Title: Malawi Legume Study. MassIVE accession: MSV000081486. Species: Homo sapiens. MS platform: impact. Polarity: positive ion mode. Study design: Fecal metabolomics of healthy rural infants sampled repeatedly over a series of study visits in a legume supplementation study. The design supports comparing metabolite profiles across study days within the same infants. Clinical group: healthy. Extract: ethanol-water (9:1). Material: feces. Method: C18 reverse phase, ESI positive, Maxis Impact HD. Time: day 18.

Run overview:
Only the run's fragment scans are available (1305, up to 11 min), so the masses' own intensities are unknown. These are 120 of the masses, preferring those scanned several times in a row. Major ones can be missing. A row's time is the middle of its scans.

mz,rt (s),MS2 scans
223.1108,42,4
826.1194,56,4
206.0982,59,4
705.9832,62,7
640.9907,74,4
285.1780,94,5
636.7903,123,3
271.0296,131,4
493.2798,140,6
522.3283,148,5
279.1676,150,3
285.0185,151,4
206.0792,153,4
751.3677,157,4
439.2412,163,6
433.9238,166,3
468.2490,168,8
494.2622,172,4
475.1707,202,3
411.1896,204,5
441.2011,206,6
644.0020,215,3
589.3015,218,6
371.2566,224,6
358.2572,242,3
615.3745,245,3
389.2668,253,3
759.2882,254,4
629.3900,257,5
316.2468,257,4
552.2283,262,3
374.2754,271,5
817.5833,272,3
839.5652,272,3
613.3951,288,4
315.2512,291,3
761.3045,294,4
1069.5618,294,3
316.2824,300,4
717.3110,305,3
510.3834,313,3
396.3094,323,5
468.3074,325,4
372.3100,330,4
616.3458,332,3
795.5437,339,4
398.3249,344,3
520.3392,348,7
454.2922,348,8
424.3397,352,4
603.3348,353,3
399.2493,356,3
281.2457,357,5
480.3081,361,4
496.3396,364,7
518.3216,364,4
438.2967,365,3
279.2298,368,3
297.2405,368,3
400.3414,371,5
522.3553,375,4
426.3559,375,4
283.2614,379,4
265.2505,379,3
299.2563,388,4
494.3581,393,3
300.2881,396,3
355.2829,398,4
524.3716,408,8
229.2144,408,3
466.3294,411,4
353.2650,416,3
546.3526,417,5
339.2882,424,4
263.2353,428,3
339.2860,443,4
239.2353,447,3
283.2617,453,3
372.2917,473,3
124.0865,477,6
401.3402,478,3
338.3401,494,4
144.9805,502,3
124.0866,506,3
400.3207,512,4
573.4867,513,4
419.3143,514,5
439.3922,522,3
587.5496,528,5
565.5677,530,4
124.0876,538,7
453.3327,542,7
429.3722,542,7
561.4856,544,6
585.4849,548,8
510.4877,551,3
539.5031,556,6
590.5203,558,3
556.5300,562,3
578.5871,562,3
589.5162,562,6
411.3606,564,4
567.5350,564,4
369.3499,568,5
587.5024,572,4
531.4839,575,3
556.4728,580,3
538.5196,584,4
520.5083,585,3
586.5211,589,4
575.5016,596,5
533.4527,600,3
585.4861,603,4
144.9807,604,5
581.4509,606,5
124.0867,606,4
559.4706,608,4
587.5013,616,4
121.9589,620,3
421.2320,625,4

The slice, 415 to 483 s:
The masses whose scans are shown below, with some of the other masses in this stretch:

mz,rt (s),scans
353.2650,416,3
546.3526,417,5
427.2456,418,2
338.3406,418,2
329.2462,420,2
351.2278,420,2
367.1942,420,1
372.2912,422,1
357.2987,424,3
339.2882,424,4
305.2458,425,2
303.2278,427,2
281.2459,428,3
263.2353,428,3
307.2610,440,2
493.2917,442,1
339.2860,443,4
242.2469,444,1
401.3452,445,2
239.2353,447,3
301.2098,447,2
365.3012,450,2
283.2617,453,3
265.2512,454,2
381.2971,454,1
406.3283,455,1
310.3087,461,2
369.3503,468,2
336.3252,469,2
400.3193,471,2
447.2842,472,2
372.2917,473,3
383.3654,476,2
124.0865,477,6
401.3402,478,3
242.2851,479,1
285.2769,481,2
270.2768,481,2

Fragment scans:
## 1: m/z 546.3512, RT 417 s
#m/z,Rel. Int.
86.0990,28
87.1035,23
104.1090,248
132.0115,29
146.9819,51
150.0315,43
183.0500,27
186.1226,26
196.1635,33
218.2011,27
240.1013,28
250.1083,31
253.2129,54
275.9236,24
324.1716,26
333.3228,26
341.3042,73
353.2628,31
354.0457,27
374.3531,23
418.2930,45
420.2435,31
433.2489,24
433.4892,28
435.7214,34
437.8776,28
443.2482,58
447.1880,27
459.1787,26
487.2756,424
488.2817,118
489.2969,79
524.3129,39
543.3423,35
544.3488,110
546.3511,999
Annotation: Tentatively the lipid LPC 18:0 (C26H54NO7P, [M+Na]+).

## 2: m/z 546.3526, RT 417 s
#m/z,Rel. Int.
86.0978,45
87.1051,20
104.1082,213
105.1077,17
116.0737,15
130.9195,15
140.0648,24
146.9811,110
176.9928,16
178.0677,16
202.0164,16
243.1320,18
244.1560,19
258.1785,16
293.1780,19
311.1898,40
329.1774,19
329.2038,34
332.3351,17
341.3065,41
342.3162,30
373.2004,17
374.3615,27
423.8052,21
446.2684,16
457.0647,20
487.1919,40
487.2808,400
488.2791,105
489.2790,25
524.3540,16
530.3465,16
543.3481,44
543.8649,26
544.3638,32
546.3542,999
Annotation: Probably LPC 18:0, C26H54NO7P, as [M+Na]+. A better scan would help confirm this.
Annotated peaks:
  546.3542 precursor
  487.2808 C23H45NaO7P+ (C3H9N lost)
  374.3615 C22H48NO3+
  342.3162 C24H40N+
  146.9811 C2H5NaO4P+

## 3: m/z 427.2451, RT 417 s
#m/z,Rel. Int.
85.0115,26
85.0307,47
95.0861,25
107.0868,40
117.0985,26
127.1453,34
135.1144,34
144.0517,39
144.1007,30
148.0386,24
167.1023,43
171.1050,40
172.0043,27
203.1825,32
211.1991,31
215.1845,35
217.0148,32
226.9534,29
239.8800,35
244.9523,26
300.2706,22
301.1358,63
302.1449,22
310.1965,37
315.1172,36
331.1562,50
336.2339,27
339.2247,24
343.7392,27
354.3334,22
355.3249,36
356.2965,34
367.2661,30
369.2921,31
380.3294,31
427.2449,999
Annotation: Tentative composition C24H36NaO5+. The call may need more than this one scan.

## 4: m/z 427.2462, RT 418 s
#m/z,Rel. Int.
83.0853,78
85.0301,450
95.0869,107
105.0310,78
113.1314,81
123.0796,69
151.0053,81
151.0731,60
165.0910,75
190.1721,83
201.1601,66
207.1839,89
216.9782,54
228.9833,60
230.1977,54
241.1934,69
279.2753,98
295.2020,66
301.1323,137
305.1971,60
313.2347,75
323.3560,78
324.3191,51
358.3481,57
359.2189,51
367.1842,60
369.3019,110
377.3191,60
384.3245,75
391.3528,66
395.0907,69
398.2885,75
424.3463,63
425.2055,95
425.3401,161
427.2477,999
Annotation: Neutral losses: C5H8O4 to 295.2020. Fragments with one fitting formula: 113.1314 C8H17+, 83.0853 C6H11+. No formula scored well. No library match.

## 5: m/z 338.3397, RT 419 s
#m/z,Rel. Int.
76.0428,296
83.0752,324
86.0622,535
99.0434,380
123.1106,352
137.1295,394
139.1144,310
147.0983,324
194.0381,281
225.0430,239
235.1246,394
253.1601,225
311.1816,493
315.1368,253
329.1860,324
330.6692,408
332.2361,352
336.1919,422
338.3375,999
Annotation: Tentative composition C22H44NO+. A better scan would help confirm this.

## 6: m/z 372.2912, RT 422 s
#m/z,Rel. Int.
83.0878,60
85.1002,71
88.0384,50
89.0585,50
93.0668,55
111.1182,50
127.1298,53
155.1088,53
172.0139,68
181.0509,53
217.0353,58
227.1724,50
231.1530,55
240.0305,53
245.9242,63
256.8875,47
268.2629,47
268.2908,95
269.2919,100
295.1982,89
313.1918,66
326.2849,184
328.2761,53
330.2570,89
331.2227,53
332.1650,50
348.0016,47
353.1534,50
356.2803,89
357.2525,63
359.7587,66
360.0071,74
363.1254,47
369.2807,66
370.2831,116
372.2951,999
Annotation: Neutral losses: CH2O2 to 326.2849. Fragments with one fitting formula: 89.0585 C4H9O2+, 88.0384 C3H6NO2+, 85.1002 C6H13+. Possible markers: 89.0585 (polyethylene glycol unit). No formula scored well. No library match.

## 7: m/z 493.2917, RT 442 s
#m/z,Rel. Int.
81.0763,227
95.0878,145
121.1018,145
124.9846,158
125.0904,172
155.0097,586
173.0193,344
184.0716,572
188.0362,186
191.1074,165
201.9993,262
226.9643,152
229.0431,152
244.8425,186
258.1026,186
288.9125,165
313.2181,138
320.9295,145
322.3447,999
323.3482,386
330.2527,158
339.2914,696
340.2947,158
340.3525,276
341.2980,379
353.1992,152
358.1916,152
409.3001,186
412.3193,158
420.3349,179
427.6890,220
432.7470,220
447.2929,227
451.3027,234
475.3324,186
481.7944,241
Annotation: Fragments with one fitting formula: 121.1018 C9H13+. No formula scored well. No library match.

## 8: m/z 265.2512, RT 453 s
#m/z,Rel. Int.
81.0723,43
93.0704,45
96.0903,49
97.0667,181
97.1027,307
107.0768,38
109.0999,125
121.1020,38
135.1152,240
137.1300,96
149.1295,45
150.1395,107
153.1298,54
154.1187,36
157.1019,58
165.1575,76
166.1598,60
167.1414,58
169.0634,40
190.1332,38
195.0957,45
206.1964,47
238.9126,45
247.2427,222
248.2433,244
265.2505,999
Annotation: Tentative composition C18H33O+.

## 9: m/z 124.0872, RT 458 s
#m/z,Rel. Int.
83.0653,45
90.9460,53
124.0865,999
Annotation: Tentative composition C6H10N3+. A better scan would help confirm this.

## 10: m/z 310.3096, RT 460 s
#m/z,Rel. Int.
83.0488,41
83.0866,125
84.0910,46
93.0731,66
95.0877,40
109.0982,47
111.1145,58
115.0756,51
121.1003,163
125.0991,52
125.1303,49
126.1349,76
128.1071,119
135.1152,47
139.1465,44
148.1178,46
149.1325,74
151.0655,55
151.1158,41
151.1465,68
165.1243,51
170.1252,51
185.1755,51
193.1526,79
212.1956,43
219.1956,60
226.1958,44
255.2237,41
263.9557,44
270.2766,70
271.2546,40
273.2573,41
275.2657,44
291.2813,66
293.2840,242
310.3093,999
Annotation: Tentative composition C20H40NO+.

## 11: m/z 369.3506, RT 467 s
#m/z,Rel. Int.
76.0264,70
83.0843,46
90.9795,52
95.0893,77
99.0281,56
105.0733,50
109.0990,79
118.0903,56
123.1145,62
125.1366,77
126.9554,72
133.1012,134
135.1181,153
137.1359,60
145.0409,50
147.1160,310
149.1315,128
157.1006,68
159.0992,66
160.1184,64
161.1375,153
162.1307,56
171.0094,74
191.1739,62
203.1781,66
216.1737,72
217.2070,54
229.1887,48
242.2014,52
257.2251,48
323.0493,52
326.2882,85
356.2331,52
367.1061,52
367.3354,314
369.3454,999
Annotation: Fragments with one fitting formula: 157.1006 C12H13+, 147.1160 C11H15+, 133.1012 C10H13+, 83.0843 C6H11+. No formula scored well. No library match.

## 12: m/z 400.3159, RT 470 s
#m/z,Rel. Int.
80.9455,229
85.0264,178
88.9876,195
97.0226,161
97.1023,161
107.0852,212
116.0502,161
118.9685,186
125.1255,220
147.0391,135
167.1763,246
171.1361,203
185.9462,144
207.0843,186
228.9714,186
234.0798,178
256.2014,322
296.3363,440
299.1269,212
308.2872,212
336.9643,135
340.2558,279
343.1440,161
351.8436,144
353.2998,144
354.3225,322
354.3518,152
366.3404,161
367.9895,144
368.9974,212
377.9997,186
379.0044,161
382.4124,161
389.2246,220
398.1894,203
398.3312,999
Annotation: Fragments with one fitting formula: 116.0502 C8H6N+, 107.0852 C8H11+. No formula scored well. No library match.

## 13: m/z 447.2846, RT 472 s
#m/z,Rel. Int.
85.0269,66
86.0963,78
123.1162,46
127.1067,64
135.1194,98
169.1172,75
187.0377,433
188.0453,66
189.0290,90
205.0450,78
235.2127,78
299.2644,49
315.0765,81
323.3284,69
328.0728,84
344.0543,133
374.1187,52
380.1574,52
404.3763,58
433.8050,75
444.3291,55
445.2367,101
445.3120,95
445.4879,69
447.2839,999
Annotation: Fragments with one fitting formula: 123.1162 C9H15+, 86.0963 C5H12N+. Possible markers: 86.0963 (leucine or isoleucine immonium). No formula scored well. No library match.

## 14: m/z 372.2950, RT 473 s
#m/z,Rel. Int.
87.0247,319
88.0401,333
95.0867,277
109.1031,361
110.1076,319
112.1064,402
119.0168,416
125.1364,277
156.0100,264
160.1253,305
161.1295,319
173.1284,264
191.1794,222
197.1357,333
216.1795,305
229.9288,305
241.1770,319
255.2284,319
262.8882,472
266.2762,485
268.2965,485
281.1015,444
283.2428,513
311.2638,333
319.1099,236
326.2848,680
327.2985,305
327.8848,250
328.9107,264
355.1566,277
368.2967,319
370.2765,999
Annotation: Fragments with one fitting formula: 88.0401 C3H6NO2+. Formula candidates: C21H42NO2S+, score 0.20. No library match.

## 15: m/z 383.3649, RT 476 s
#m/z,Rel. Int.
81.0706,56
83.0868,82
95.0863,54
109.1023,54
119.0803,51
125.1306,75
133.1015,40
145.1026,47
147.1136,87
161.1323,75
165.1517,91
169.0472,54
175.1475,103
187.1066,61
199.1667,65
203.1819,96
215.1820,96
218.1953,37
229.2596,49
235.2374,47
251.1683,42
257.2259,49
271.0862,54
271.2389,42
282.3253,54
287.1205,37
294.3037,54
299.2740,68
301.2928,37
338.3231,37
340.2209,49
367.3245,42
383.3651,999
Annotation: Tentative composition C28H47+. A better scan would help confirm this.

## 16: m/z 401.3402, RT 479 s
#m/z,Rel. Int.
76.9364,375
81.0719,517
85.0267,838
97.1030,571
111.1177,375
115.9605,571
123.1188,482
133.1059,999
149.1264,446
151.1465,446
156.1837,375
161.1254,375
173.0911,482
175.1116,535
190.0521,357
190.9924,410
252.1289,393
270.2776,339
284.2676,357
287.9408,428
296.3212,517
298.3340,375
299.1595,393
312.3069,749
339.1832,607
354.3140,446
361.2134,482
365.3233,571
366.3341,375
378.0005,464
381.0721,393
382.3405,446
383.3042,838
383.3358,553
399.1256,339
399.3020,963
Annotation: Tentative composition C27H45O2+. A better scan would help confirm this.

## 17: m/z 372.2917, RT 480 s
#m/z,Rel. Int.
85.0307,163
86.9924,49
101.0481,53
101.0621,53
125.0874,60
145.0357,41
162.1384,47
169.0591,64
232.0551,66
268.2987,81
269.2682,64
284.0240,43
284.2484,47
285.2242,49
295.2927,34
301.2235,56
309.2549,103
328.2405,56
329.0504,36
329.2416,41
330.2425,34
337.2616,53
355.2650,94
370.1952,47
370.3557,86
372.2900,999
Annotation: Tentative composition C21H42NO2S+. A better scan would help confirm this.

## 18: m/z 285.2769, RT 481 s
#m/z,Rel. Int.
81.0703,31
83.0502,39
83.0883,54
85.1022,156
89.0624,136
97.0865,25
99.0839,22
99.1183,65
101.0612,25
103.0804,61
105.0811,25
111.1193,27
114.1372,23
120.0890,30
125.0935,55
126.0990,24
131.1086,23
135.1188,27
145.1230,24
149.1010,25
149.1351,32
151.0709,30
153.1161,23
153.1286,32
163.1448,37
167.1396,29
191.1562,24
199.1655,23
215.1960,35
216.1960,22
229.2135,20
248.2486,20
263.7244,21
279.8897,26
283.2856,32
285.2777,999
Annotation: Composition C18H37O2+; not identified further. A better scan would help confirm this.

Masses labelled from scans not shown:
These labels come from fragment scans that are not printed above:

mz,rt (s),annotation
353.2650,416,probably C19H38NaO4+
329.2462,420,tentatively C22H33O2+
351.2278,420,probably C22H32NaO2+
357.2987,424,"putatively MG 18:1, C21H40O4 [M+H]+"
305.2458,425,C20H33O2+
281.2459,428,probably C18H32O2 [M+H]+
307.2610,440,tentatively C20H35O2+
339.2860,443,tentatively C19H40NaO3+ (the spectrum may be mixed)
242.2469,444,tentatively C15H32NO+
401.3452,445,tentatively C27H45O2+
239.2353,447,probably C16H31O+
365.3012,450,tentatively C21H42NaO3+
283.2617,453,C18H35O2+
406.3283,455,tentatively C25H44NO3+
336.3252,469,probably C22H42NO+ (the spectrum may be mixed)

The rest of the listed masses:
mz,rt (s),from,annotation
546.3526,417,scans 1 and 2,"likely LPC 18:0, C26H54NO7P [M+Na]+"
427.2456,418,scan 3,tentatively C24H36NaO5+
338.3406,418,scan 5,tentatively C22H44NO+
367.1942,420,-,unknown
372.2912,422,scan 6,unknown
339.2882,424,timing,probably [M+H-H2O]+ of the molecule that gives 357.2987 (putatively MG 18:1)
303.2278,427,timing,probably [M+Na]+ of the molecule that gives 281.2459 (C18H32O2)
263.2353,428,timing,probably [M+H-H2O]+ of the molecule that gives 281.2459 (C18H32O2)
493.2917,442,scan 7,unknown
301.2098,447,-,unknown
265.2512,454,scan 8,tentatively C18H33O+
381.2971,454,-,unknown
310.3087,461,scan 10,tentatively C20H40NO+
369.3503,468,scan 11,unknown
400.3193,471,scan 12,unknown
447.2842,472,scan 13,unknown
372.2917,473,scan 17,tentatively C21H42NO2S+
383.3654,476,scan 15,tentatively C28H47+
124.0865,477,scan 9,tentatively C6H10N3+
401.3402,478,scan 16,tentatively C27H45O2+
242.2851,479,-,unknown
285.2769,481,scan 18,probably C18H37O2+
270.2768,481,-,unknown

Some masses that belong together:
- At 424 s, 2 masses probably come from one molecule, putatively MG 18:1 (C21H40O4): 357.2987 [M+H]+ and 339.2882 [M+H-H2O]+.
- At 428 s, 3 masses probably come from one molecule, C18H32O2: 281.2459 [M+H]+, 303.2278 [M+Na]+ and 263.2353 [M+H-H2O]+.